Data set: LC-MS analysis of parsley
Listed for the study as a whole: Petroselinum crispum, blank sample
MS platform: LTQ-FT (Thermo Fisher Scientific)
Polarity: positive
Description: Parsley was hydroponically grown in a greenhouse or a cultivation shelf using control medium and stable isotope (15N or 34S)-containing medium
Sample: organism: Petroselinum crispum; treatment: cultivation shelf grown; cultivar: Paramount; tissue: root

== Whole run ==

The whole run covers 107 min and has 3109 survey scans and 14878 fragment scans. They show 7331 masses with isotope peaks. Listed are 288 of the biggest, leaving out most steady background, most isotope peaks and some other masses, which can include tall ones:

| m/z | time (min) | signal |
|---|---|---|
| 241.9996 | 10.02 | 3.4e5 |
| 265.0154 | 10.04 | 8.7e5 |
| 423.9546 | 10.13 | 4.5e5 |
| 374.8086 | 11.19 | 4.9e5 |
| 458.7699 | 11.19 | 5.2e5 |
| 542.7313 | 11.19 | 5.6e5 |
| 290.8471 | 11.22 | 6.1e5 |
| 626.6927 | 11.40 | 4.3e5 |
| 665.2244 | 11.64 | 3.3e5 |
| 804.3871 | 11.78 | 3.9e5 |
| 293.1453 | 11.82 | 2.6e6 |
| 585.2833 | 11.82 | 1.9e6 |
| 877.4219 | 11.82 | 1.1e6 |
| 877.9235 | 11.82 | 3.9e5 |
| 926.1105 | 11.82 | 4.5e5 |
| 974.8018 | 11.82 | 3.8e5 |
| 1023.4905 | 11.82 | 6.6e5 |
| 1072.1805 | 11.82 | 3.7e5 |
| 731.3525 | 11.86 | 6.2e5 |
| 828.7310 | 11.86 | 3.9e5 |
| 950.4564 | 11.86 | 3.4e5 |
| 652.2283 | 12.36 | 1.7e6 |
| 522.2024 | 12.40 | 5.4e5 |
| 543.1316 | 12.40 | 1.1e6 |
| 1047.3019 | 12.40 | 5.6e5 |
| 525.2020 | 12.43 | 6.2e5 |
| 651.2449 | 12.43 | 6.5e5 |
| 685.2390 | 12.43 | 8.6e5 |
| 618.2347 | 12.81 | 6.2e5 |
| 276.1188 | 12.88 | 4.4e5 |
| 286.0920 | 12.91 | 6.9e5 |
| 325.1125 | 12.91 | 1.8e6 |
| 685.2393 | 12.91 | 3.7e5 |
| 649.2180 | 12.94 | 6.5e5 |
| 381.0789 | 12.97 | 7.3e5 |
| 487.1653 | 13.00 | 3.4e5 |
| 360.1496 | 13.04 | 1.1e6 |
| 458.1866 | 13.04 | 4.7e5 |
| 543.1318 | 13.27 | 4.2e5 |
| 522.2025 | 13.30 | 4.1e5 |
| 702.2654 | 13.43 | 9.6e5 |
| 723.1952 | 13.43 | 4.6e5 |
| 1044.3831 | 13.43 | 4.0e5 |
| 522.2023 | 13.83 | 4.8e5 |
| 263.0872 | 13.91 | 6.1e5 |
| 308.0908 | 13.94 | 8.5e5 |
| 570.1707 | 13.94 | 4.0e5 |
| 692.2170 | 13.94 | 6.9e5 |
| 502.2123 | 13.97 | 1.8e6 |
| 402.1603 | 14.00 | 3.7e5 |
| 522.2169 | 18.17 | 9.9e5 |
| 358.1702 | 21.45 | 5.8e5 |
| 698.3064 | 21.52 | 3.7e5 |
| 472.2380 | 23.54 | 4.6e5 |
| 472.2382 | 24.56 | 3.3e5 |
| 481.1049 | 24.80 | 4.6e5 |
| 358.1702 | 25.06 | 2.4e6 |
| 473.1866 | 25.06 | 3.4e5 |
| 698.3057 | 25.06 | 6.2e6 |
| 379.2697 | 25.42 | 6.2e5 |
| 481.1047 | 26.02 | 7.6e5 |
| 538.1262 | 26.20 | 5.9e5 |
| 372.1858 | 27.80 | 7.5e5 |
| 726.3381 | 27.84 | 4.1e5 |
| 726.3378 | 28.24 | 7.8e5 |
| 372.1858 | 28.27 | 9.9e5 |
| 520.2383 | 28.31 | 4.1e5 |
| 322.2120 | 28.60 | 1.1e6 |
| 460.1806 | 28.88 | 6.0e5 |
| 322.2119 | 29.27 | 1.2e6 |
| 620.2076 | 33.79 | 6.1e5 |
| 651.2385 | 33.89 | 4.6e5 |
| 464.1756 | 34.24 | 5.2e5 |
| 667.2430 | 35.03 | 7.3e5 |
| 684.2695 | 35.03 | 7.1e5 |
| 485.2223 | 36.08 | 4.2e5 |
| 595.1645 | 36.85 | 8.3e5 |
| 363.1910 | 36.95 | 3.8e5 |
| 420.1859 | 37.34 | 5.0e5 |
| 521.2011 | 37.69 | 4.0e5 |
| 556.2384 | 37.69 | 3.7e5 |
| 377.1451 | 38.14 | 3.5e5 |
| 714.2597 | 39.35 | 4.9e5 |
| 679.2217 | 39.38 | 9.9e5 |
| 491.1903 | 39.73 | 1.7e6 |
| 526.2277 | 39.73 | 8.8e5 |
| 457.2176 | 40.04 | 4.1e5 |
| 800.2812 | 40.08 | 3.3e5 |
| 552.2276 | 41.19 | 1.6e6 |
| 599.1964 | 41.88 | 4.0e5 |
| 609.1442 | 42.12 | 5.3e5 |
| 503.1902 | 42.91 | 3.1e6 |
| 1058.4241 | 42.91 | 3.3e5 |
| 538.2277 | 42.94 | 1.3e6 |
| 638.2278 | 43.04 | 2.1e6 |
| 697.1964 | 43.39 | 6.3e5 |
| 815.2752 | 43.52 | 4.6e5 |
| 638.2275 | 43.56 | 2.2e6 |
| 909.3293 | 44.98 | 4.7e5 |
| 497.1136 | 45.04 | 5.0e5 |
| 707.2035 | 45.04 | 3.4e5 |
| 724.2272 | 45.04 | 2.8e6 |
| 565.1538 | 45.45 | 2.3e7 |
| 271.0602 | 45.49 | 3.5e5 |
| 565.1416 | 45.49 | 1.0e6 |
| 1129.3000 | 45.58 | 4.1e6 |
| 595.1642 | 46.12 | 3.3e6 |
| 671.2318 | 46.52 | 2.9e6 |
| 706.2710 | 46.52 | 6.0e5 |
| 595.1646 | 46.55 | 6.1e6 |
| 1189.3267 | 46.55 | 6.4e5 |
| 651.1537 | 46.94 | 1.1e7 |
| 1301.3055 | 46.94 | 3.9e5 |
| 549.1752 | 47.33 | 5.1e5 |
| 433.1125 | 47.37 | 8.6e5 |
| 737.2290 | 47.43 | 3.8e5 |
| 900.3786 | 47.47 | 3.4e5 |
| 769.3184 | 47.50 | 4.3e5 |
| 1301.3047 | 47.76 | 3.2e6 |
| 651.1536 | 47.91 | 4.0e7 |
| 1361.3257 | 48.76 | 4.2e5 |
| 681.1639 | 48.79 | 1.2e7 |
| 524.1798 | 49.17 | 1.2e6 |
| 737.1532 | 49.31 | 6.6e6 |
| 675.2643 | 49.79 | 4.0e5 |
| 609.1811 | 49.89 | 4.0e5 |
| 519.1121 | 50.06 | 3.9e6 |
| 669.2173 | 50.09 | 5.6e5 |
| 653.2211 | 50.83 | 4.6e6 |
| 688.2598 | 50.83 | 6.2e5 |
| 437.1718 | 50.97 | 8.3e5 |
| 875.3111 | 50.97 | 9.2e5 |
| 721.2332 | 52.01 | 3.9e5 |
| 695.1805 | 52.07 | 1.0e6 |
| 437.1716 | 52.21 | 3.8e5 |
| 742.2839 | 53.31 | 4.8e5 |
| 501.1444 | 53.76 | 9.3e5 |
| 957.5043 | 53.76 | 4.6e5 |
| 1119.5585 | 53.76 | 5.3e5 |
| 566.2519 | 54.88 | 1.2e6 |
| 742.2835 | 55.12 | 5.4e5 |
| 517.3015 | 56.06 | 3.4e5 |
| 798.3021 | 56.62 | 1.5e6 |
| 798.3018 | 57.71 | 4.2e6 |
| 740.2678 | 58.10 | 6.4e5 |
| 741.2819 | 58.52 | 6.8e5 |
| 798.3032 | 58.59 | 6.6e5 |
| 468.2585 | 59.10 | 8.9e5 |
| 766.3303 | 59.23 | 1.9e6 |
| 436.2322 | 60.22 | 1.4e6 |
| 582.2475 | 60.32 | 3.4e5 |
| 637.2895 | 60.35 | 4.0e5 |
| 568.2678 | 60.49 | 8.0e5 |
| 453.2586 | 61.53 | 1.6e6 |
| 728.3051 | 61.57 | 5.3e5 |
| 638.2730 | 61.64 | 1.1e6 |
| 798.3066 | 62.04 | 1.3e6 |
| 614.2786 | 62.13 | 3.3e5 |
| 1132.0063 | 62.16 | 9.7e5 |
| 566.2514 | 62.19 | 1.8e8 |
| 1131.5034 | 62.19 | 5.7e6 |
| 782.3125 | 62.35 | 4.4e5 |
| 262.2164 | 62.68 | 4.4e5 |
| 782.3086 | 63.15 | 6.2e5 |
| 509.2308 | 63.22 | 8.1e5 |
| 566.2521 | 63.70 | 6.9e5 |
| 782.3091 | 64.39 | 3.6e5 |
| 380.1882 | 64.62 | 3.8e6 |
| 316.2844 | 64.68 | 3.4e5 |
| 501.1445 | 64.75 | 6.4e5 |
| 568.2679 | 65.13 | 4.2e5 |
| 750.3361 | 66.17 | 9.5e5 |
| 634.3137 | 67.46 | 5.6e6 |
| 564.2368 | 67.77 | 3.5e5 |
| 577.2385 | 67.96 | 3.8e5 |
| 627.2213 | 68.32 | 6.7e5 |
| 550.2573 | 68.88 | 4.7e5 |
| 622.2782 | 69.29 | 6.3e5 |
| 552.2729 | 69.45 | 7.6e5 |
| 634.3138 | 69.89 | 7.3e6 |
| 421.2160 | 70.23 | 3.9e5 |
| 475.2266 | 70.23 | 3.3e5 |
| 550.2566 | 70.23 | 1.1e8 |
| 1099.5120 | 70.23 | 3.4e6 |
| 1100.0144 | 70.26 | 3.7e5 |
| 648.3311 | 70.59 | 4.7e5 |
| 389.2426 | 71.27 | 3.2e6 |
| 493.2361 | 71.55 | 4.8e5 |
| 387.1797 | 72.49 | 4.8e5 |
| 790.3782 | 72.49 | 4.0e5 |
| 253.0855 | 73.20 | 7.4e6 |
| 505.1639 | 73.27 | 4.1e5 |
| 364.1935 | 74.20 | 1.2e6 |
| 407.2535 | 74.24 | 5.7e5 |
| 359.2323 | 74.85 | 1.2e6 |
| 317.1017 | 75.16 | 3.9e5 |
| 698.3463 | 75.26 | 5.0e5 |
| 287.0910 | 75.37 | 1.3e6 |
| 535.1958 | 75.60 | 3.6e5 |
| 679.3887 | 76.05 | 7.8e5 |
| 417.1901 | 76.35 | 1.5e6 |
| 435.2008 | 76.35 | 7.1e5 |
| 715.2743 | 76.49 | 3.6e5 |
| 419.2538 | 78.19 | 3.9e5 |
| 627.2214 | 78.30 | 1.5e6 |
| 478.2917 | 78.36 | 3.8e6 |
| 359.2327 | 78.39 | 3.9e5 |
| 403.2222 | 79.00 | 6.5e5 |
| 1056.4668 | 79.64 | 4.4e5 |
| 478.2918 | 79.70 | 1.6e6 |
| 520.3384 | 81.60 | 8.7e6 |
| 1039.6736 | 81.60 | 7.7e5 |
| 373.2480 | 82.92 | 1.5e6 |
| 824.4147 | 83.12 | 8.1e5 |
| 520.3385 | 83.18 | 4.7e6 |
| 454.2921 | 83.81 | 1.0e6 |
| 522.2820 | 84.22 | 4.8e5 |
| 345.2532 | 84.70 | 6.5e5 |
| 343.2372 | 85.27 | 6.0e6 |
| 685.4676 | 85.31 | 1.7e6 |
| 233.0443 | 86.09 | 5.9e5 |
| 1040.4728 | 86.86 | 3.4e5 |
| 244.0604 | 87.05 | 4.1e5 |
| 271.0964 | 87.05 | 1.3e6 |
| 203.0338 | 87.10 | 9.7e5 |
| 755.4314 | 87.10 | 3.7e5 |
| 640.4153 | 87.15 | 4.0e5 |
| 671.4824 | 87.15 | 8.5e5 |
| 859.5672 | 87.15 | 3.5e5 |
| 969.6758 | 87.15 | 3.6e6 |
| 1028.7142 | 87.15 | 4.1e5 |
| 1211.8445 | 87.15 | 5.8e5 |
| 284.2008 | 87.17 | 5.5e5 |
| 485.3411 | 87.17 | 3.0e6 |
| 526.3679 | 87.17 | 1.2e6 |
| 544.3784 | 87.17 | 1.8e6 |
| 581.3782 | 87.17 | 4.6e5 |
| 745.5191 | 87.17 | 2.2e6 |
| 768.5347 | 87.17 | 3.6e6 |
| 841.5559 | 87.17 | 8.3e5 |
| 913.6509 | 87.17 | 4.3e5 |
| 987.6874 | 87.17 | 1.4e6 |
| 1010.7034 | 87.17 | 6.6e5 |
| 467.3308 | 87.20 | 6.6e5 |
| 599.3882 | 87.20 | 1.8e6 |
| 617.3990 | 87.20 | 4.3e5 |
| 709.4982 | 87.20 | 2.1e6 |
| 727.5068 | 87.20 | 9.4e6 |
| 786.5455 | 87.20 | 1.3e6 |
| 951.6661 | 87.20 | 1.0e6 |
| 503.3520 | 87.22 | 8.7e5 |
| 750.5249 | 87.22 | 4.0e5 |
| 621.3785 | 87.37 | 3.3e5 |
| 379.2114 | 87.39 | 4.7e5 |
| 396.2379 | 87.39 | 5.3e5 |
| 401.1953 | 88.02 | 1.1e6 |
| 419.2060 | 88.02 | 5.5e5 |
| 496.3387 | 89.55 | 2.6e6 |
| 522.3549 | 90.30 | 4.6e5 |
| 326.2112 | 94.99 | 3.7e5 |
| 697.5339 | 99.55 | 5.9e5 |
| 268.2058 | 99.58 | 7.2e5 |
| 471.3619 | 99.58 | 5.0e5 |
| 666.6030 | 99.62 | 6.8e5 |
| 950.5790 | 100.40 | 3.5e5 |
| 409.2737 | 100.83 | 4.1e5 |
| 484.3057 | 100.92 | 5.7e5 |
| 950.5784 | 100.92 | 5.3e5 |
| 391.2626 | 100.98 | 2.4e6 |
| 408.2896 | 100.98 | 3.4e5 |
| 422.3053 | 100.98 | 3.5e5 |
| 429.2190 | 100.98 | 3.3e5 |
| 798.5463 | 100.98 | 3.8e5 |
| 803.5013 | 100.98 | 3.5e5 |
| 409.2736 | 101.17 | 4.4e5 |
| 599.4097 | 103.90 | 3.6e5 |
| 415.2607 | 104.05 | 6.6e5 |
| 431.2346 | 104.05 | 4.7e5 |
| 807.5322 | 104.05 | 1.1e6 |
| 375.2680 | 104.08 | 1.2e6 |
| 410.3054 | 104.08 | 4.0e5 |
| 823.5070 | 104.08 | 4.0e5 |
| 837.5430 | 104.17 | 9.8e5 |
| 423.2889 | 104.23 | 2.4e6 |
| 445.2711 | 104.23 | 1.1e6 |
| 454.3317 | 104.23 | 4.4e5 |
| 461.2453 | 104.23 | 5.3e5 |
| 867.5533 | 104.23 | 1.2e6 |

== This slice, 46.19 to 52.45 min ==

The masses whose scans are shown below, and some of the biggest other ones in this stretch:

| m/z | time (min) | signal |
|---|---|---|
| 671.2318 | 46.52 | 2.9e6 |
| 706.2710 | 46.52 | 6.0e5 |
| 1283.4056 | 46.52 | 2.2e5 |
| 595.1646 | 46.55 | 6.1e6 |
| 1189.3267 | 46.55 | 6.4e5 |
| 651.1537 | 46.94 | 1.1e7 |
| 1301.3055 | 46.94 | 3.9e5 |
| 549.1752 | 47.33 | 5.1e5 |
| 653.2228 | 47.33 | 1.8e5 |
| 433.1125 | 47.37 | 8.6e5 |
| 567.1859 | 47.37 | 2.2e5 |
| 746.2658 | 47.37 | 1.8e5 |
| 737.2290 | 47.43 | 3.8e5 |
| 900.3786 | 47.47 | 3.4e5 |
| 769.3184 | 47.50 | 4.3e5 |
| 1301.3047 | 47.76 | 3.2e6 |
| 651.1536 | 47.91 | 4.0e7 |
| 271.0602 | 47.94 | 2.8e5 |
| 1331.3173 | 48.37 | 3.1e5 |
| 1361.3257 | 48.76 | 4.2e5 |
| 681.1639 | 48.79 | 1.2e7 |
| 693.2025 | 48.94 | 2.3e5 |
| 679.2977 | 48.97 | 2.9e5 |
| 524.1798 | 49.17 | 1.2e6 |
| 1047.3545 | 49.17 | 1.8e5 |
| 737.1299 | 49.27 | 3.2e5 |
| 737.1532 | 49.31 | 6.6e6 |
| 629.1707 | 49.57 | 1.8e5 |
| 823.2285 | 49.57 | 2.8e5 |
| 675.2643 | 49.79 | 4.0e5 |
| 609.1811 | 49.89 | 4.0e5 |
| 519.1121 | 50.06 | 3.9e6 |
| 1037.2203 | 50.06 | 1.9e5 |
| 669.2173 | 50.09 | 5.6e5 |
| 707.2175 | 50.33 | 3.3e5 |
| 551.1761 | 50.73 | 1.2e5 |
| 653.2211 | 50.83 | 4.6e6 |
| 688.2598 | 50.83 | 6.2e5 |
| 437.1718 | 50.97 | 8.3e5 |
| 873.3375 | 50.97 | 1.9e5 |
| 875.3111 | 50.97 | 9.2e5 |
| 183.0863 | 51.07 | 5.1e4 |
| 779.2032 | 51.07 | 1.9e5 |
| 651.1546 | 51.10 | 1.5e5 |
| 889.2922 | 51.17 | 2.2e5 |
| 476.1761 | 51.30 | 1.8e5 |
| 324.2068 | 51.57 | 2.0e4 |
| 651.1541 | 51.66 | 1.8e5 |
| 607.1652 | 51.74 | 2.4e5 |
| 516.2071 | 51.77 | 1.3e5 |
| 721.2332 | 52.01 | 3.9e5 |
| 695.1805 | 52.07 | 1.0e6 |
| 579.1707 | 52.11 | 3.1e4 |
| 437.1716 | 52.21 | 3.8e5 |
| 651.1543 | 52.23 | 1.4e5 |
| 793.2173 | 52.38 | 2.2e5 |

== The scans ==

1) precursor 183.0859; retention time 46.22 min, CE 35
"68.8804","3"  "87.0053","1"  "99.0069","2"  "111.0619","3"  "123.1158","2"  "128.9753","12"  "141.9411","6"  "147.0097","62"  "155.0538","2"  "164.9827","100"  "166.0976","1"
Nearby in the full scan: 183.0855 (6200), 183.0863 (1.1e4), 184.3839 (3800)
Tentative composition C6H15O6+. This scan alone may not settle the call. Some main peaks are unassigned, so the spectrum may be mixed.

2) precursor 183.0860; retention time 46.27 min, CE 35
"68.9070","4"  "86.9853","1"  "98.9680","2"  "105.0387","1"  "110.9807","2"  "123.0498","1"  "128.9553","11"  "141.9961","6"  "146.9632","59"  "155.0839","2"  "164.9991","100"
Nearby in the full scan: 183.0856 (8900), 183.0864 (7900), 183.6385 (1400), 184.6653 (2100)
Tentative composition C6H15O6+. Some main peaks are unassigned, so the spectrum may be mixed. The spectrum may be mixed.

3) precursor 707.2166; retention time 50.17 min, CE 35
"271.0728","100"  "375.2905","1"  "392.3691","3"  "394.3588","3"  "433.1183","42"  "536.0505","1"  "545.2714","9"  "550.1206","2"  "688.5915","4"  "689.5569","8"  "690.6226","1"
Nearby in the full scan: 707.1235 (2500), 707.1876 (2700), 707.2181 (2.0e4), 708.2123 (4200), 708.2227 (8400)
Tentative composition C33H39O17+. This scan alone may not settle the call.

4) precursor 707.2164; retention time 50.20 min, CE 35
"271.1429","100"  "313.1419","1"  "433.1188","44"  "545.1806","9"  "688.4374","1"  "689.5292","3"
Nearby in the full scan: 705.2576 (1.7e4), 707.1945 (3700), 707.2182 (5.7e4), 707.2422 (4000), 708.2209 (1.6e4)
Tentative composition C33H39O17+. This scan alone may not settle the call. Some main peaks are unassigned, so the spectrum may be mixed.

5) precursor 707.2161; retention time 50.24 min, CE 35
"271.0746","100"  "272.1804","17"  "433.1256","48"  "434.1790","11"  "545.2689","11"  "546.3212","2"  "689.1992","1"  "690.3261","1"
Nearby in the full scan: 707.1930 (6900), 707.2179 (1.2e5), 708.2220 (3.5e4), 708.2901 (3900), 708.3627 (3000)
Tentative composition C33H39O17+. This scan alone may not settle the call.
Peaks:
  434.1790 C19H30O11+•
  271.0746 C19H11O2+

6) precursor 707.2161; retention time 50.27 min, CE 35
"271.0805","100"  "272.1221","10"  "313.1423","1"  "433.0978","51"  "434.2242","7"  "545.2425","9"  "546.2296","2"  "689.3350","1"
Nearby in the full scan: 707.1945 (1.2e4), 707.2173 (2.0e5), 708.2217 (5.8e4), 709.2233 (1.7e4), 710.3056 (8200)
Tentative composition C33H39O17+. This scan alone may not settle the call.
Peaks:
  433.0978 C17H21O13+
  271.0805 C12H15O7+

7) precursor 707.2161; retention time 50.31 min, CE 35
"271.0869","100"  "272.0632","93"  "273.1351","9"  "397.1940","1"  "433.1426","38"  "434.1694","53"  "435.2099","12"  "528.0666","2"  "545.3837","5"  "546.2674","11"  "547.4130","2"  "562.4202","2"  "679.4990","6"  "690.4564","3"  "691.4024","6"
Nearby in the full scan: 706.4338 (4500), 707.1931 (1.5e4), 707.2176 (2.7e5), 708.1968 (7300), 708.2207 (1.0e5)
Tentative composition C33H39O17+. This scan alone may not settle the call.

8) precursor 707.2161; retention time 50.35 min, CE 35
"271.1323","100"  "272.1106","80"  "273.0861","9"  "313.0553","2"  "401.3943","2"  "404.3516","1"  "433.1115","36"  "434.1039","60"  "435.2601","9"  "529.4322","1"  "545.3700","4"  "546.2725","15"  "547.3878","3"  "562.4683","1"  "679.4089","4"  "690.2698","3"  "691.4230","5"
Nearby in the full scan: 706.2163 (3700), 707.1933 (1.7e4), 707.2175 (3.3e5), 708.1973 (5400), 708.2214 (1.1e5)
Tentative composition C33H39O17+. This scan alone may not settle the call.
Peaks:
  434.1039 C17H22O13+•
  433.1115 C21H21O10+
  271.1323 C17H19O3+

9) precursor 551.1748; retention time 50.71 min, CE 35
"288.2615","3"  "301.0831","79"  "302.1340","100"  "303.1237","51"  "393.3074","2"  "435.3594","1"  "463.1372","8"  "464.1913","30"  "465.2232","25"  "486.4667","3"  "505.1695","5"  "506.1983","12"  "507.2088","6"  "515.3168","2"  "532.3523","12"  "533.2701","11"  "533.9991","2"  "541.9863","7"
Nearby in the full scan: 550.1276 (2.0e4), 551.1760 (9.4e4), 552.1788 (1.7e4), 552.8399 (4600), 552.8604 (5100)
No confident match or formula.

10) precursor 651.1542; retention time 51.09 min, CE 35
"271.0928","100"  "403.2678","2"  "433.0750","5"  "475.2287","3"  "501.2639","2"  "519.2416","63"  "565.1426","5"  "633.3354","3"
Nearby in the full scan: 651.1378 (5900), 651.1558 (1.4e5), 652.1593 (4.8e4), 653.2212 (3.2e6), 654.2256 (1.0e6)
Composition C29H31O17+; not identified further. This scan alone may not settle the call. Some main peaks are unassigned, so the spectrum may be mixed.

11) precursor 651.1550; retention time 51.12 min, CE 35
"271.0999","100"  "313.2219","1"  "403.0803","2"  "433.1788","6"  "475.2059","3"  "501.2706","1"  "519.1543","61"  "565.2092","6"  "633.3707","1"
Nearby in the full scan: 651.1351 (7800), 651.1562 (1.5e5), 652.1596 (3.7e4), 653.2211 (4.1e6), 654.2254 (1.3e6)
Composition C29H31O17+; not identified further. This scan alone may not settle the call.

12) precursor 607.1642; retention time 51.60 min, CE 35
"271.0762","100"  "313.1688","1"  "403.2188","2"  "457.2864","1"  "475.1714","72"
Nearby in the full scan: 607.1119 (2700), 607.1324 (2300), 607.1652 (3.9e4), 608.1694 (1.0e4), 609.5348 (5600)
Tentative composition C28H31O15+. This scan alone may not settle the call.
Peaks:
  271.0762 C19H11O2+

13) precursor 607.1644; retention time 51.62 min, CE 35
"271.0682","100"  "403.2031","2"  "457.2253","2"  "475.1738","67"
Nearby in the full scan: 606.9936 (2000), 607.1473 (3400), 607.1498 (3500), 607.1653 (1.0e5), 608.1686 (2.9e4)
Tentative composition C28H31O15+. This scan alone may not settle the call.

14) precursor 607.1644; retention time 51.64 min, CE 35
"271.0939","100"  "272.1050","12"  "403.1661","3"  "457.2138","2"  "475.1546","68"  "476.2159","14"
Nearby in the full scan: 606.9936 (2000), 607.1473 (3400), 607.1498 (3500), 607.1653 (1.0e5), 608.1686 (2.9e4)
Tentative composition C28H31O15+. This scan alone may not settle the call.

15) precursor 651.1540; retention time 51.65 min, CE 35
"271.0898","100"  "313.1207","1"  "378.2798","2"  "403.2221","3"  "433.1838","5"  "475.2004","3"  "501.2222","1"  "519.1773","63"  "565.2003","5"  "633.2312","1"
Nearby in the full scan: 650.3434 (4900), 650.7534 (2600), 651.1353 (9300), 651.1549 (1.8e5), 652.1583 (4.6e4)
Composition C29H31O17+; not identified further. This scan alone may not settle the call. Some main peaks are unassigned, so the spectrum may be mixed.

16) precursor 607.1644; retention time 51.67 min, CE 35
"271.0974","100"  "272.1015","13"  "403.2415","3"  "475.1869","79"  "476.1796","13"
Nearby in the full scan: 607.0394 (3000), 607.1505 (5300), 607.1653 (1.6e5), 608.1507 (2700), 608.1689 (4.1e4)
Tentative composition C28H31O15+. This scan alone may not settle the call. Some main peaks are unassigned, so the spectrum may be mixed.

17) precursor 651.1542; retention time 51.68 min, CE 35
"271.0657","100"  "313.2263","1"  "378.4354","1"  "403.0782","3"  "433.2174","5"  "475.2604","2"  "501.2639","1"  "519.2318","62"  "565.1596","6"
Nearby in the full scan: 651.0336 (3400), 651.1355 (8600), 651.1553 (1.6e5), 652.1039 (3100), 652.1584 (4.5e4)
Composition C29H31O17+; not identified further. This scan alone may not settle the call.
Peaks:
  271.0657 C8H15O10+

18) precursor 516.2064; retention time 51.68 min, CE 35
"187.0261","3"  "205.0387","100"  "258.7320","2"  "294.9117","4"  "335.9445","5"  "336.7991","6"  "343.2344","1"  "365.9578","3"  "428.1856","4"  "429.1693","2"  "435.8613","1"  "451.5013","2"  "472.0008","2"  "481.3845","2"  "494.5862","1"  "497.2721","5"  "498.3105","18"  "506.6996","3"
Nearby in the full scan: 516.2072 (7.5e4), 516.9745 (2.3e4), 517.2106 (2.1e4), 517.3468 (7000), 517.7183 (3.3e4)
Ranked ion formulas (unconfirmed): C27H36NO5P2+ 0.10.

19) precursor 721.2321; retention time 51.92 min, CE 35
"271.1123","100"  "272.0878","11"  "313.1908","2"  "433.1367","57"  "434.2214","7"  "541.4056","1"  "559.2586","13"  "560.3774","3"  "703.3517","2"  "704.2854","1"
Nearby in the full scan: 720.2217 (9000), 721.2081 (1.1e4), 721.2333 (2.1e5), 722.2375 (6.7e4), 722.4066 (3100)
Ranked ion formulas (unconfirmed): C28H42N4O16P+ 0.12.

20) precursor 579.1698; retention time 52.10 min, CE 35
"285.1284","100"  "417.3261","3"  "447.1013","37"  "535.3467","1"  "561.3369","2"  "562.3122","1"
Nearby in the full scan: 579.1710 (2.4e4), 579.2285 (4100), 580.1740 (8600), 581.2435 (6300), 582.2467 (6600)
Ranked ion formulas (unconfirmed): C31H33O7P2+ 0.27.

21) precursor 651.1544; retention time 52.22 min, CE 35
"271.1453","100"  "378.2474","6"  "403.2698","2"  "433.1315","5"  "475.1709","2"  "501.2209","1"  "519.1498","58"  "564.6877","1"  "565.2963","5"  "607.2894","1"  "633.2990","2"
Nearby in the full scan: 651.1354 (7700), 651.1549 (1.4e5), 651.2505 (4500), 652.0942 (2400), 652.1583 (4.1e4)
Composition C29H31O17+; not identified further. This scan alone may not settle the call. Some main peaks are unassigned, so the spectrum may be mixed.

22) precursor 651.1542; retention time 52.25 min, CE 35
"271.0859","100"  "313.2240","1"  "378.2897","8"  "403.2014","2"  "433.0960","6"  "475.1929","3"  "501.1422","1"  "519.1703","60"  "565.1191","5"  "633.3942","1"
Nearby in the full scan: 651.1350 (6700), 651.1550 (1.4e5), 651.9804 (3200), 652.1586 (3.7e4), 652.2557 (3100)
Composition C29H31O17+; not identified further. This scan alone may not settle the call. Some main peaks are unassigned, so the spectrum may be mixed.

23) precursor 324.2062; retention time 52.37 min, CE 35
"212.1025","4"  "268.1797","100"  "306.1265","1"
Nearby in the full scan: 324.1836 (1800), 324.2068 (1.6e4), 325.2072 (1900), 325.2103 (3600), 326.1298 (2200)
Tentative composition C20H26N3O+.
Peaks:
  268.1797 C17H22N3+ (C3H4O lost)

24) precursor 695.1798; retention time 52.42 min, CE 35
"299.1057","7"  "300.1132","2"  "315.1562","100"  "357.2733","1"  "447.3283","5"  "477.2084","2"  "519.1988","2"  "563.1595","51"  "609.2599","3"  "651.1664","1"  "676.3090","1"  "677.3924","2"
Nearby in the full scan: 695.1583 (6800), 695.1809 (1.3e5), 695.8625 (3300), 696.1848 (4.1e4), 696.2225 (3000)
Ranked ion formulas (unconfirmed): C29H36NaO18+ 0.77. If right, neutral C29H36O18, [M+Na]+.

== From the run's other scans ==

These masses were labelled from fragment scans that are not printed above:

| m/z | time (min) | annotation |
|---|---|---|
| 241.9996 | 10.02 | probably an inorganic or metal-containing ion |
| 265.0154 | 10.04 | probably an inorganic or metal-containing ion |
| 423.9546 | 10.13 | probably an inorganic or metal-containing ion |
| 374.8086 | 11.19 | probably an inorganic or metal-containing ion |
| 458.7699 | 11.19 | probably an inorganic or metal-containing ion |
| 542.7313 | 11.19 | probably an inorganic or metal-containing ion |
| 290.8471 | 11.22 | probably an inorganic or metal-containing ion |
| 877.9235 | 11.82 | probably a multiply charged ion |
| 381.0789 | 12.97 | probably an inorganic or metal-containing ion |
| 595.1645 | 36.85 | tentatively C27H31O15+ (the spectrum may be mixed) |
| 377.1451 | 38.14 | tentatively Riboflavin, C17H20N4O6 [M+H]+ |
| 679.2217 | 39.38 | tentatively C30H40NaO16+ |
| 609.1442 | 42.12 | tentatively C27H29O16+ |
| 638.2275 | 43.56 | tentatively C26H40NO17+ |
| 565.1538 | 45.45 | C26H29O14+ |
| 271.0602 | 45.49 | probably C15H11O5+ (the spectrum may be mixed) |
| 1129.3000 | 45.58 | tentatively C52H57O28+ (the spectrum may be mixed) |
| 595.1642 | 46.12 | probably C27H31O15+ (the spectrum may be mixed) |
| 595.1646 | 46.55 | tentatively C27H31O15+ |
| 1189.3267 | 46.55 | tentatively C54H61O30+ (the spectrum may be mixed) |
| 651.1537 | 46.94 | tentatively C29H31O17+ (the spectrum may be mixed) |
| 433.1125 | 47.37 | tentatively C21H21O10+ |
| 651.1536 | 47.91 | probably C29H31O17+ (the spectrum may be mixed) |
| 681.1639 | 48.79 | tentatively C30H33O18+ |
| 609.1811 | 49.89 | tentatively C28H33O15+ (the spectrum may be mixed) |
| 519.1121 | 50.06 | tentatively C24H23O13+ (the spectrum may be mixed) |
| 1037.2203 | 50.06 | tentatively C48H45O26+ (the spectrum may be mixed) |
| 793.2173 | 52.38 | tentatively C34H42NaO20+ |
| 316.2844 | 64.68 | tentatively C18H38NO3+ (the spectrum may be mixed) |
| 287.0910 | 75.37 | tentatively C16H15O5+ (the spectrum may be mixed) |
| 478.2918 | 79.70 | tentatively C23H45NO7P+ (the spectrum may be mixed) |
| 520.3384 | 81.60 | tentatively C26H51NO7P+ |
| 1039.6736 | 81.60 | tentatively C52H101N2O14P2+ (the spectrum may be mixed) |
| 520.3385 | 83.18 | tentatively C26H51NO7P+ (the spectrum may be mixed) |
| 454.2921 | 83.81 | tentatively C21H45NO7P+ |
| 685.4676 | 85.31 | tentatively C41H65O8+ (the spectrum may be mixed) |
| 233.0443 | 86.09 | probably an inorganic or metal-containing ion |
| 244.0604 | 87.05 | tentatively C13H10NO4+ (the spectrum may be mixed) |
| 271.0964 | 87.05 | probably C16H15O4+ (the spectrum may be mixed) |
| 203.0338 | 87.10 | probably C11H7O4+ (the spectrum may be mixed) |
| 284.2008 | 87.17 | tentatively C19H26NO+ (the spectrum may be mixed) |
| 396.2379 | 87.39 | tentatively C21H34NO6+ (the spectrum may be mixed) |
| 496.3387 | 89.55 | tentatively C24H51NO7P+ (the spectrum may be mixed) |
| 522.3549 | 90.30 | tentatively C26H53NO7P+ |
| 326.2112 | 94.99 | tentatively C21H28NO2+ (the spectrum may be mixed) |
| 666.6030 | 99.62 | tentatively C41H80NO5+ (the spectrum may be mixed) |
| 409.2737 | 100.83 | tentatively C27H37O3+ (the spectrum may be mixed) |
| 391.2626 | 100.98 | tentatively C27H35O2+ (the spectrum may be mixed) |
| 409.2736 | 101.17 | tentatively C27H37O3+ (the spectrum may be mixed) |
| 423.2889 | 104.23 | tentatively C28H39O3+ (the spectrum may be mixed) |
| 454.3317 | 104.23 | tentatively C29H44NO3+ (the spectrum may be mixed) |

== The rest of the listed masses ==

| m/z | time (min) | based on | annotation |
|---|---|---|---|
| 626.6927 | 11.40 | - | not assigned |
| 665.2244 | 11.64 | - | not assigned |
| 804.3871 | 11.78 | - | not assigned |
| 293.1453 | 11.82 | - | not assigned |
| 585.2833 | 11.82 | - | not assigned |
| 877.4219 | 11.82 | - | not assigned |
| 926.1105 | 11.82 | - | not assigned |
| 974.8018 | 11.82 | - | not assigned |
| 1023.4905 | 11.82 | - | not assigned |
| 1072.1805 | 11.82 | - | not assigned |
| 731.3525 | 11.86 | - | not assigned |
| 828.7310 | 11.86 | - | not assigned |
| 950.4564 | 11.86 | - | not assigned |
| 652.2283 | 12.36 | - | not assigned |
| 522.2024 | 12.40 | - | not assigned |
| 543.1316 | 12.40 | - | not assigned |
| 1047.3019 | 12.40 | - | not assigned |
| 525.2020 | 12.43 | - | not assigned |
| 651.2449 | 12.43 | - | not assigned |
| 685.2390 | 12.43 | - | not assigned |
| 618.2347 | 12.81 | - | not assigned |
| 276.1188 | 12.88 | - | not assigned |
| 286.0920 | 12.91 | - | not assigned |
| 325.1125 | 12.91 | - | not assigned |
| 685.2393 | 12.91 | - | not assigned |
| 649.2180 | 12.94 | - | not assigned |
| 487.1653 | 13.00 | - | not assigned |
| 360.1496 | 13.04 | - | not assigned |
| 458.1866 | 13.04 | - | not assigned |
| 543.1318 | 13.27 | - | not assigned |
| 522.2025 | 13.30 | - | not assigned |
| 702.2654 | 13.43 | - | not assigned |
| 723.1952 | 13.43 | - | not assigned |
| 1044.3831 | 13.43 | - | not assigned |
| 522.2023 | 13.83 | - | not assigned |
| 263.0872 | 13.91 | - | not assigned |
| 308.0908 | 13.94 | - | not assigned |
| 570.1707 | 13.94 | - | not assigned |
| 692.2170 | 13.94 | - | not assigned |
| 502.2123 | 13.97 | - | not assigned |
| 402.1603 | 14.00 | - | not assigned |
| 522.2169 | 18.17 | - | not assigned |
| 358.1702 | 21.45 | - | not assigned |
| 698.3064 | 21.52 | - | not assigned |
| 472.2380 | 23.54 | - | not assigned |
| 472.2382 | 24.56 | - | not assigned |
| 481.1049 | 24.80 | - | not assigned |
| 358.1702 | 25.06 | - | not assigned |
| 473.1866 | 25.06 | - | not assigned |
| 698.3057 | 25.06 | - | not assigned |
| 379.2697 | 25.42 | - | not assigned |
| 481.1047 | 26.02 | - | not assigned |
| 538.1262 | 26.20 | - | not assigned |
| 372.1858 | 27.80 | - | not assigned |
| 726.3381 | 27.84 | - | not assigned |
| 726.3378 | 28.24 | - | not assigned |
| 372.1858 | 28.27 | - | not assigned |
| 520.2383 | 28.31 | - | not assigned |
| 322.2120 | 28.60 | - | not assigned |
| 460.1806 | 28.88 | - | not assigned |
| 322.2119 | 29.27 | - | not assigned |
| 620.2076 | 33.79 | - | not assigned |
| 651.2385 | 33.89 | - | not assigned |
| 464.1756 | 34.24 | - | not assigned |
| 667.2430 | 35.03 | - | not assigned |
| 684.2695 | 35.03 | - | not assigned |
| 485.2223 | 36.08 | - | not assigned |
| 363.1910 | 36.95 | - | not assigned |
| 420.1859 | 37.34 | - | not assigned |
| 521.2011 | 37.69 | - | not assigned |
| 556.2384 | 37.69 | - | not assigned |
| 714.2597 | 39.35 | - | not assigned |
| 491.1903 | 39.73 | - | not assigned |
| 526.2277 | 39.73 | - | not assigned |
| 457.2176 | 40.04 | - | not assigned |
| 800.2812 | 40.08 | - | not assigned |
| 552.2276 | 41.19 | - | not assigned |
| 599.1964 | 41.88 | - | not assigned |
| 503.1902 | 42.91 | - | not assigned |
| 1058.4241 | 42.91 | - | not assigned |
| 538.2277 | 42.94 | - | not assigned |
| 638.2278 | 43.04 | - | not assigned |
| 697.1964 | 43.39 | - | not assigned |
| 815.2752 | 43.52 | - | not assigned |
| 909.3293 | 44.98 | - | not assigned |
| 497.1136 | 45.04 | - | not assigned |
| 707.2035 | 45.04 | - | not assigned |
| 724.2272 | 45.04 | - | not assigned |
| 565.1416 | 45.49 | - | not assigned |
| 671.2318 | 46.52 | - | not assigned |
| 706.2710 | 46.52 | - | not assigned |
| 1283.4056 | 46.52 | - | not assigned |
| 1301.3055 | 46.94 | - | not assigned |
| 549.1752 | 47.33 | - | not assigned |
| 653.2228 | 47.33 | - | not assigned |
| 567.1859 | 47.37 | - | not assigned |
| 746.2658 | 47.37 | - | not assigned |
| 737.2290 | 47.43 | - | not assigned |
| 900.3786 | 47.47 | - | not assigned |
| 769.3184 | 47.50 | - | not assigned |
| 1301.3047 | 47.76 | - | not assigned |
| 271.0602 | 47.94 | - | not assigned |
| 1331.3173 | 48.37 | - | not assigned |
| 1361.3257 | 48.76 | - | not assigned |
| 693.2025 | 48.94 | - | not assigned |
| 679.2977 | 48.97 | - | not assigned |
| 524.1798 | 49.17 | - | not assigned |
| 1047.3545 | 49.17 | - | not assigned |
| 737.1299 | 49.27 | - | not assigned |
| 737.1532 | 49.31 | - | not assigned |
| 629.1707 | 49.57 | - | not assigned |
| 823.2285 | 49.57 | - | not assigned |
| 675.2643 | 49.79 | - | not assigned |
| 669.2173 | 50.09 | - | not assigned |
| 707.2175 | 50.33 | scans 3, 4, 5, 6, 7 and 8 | tentatively C33H39O17+ |
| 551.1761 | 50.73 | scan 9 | not assigned |
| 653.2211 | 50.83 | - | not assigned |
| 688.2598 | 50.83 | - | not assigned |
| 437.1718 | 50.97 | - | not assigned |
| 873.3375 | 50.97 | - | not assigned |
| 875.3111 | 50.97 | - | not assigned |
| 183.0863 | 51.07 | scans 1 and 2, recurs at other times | tentatively C6H15O6+ (the spectrum may be mixed) (perhaps background, or a peak's tail) |
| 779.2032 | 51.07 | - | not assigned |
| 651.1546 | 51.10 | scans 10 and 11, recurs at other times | probably C29H31O17+ (the spectrum may be mixed) (perhaps background, or a peak's tail) |
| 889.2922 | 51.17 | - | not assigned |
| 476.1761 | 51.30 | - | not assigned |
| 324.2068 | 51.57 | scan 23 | tentatively C20H26N3O+ |
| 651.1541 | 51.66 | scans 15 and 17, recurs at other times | probably C29H31O17+ (the spectrum may be mixed) (perhaps background, or a peak's tail) |
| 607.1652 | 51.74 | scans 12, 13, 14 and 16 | tentatively C28H31O15+ |
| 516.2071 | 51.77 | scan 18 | not assigned |
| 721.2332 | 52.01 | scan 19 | not assigned |
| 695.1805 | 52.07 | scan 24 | not assigned |
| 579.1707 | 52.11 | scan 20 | not assigned |
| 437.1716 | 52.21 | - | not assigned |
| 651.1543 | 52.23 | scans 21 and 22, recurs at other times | probably C29H31O17+ (the spectrum may be mixed) (perhaps background, or a peak's tail) |
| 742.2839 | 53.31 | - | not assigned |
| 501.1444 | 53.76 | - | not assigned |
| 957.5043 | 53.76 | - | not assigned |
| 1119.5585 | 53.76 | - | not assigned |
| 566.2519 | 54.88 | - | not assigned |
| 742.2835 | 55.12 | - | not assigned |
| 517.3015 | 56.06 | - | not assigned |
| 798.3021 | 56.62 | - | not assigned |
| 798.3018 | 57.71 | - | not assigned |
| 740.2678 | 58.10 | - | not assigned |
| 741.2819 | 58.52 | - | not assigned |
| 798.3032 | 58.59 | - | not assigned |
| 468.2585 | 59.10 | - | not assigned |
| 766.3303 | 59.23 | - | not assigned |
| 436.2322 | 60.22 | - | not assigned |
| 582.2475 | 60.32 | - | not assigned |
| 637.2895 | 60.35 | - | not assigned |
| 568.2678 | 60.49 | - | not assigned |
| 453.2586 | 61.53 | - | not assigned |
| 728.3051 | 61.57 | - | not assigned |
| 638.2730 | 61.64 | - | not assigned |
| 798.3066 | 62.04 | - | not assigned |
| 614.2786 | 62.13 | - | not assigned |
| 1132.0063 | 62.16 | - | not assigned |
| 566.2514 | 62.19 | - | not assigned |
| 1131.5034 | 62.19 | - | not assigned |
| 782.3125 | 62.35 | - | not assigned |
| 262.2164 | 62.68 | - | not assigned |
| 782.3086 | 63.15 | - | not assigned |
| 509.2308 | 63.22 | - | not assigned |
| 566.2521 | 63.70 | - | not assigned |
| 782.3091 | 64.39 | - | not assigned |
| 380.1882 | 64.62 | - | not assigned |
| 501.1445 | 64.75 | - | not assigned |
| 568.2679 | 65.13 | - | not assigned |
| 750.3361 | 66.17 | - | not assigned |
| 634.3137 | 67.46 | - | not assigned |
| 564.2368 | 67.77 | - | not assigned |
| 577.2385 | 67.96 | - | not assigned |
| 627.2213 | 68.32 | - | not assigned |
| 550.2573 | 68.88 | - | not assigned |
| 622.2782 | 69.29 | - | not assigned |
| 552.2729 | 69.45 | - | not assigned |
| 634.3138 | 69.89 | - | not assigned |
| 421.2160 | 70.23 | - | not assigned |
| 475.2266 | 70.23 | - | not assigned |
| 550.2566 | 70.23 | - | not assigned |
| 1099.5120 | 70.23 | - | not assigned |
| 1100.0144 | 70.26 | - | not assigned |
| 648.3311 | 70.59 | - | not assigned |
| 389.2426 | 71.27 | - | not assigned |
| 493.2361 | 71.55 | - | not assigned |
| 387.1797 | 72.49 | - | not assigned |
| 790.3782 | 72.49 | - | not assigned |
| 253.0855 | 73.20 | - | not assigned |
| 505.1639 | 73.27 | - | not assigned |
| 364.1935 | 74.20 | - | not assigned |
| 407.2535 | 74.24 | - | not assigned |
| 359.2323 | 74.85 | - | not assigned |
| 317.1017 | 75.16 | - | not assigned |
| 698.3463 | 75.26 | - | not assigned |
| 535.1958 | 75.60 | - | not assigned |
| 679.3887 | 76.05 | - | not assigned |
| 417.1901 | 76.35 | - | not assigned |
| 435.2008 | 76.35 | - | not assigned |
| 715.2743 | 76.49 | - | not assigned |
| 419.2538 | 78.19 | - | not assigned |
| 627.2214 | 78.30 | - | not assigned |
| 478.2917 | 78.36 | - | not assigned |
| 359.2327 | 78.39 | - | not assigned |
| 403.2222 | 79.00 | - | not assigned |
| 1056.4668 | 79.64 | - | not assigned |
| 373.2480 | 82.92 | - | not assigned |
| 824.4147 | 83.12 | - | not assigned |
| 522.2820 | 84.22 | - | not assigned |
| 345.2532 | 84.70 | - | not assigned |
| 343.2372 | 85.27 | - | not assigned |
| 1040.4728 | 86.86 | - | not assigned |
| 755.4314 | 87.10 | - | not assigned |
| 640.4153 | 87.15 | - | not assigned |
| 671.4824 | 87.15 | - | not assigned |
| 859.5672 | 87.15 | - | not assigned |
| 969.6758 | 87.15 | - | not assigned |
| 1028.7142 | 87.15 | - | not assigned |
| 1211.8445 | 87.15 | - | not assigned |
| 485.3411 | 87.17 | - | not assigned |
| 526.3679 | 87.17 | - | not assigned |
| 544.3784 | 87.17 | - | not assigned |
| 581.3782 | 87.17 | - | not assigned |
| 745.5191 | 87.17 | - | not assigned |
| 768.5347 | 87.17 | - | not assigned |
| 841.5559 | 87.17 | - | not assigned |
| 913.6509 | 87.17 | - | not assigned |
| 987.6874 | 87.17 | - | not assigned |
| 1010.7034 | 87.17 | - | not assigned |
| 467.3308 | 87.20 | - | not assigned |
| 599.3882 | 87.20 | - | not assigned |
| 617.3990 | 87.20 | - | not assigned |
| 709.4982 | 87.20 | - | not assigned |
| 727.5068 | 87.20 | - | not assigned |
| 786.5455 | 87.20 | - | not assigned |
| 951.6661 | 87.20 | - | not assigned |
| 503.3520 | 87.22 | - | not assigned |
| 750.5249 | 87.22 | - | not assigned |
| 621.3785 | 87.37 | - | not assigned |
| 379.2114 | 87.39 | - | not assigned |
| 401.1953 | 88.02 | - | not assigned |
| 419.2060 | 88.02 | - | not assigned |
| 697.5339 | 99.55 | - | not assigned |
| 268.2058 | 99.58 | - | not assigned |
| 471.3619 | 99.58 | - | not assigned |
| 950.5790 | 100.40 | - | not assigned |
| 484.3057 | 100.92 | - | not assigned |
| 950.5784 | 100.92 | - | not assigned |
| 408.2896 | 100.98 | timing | probably [M+NH4]+ of the molecule that gives 391.2626 (tentatively C27H34O2) |
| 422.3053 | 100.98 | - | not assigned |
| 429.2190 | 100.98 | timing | probably [M+K]+ of the molecule that gives 391.2626 (tentatively C27H34O2) |
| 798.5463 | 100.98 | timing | probably [2M+NH4]+ of the molecule that gives 391.2626 (tentatively C27H34O2) |
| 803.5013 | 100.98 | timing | probably [2M+Na]+ of the molecule that gives 391.2626 (tentatively C27H34O2) |
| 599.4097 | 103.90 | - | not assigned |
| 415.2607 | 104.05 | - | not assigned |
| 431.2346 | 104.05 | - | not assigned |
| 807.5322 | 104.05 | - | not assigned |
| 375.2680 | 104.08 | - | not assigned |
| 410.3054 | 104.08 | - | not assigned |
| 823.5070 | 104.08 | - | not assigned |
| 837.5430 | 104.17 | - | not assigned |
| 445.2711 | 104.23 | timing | probably [M+Na]+ of the molecule that gives 423.2889 (tentatively C28H38O3) |
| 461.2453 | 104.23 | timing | probably [M+K]+ of the molecule that gives 423.2889 (tentatively C28H38O3) |
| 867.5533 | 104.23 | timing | probably [2M+Na]+ of the molecule that gives 423.2889 (tentatively C28H38O3) |

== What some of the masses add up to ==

- At 100.98 min, 5 masses probably come from one molecule, C27H34O2: 391.2626 [M+H]+, 408.2896 [M+NH4]+, 429.2190 [M+K]+, 803.5013 [2M+Na]+ and 798.5463 [2M+NH4]+.
- At 104.23 min, 4 masses probably come from one molecule, C28H38O3: 423.2889 [M+H]+, 445.2711 [M+Na]+, 461.2453 [M+K]+ and 867.5533 [2M+Na]+.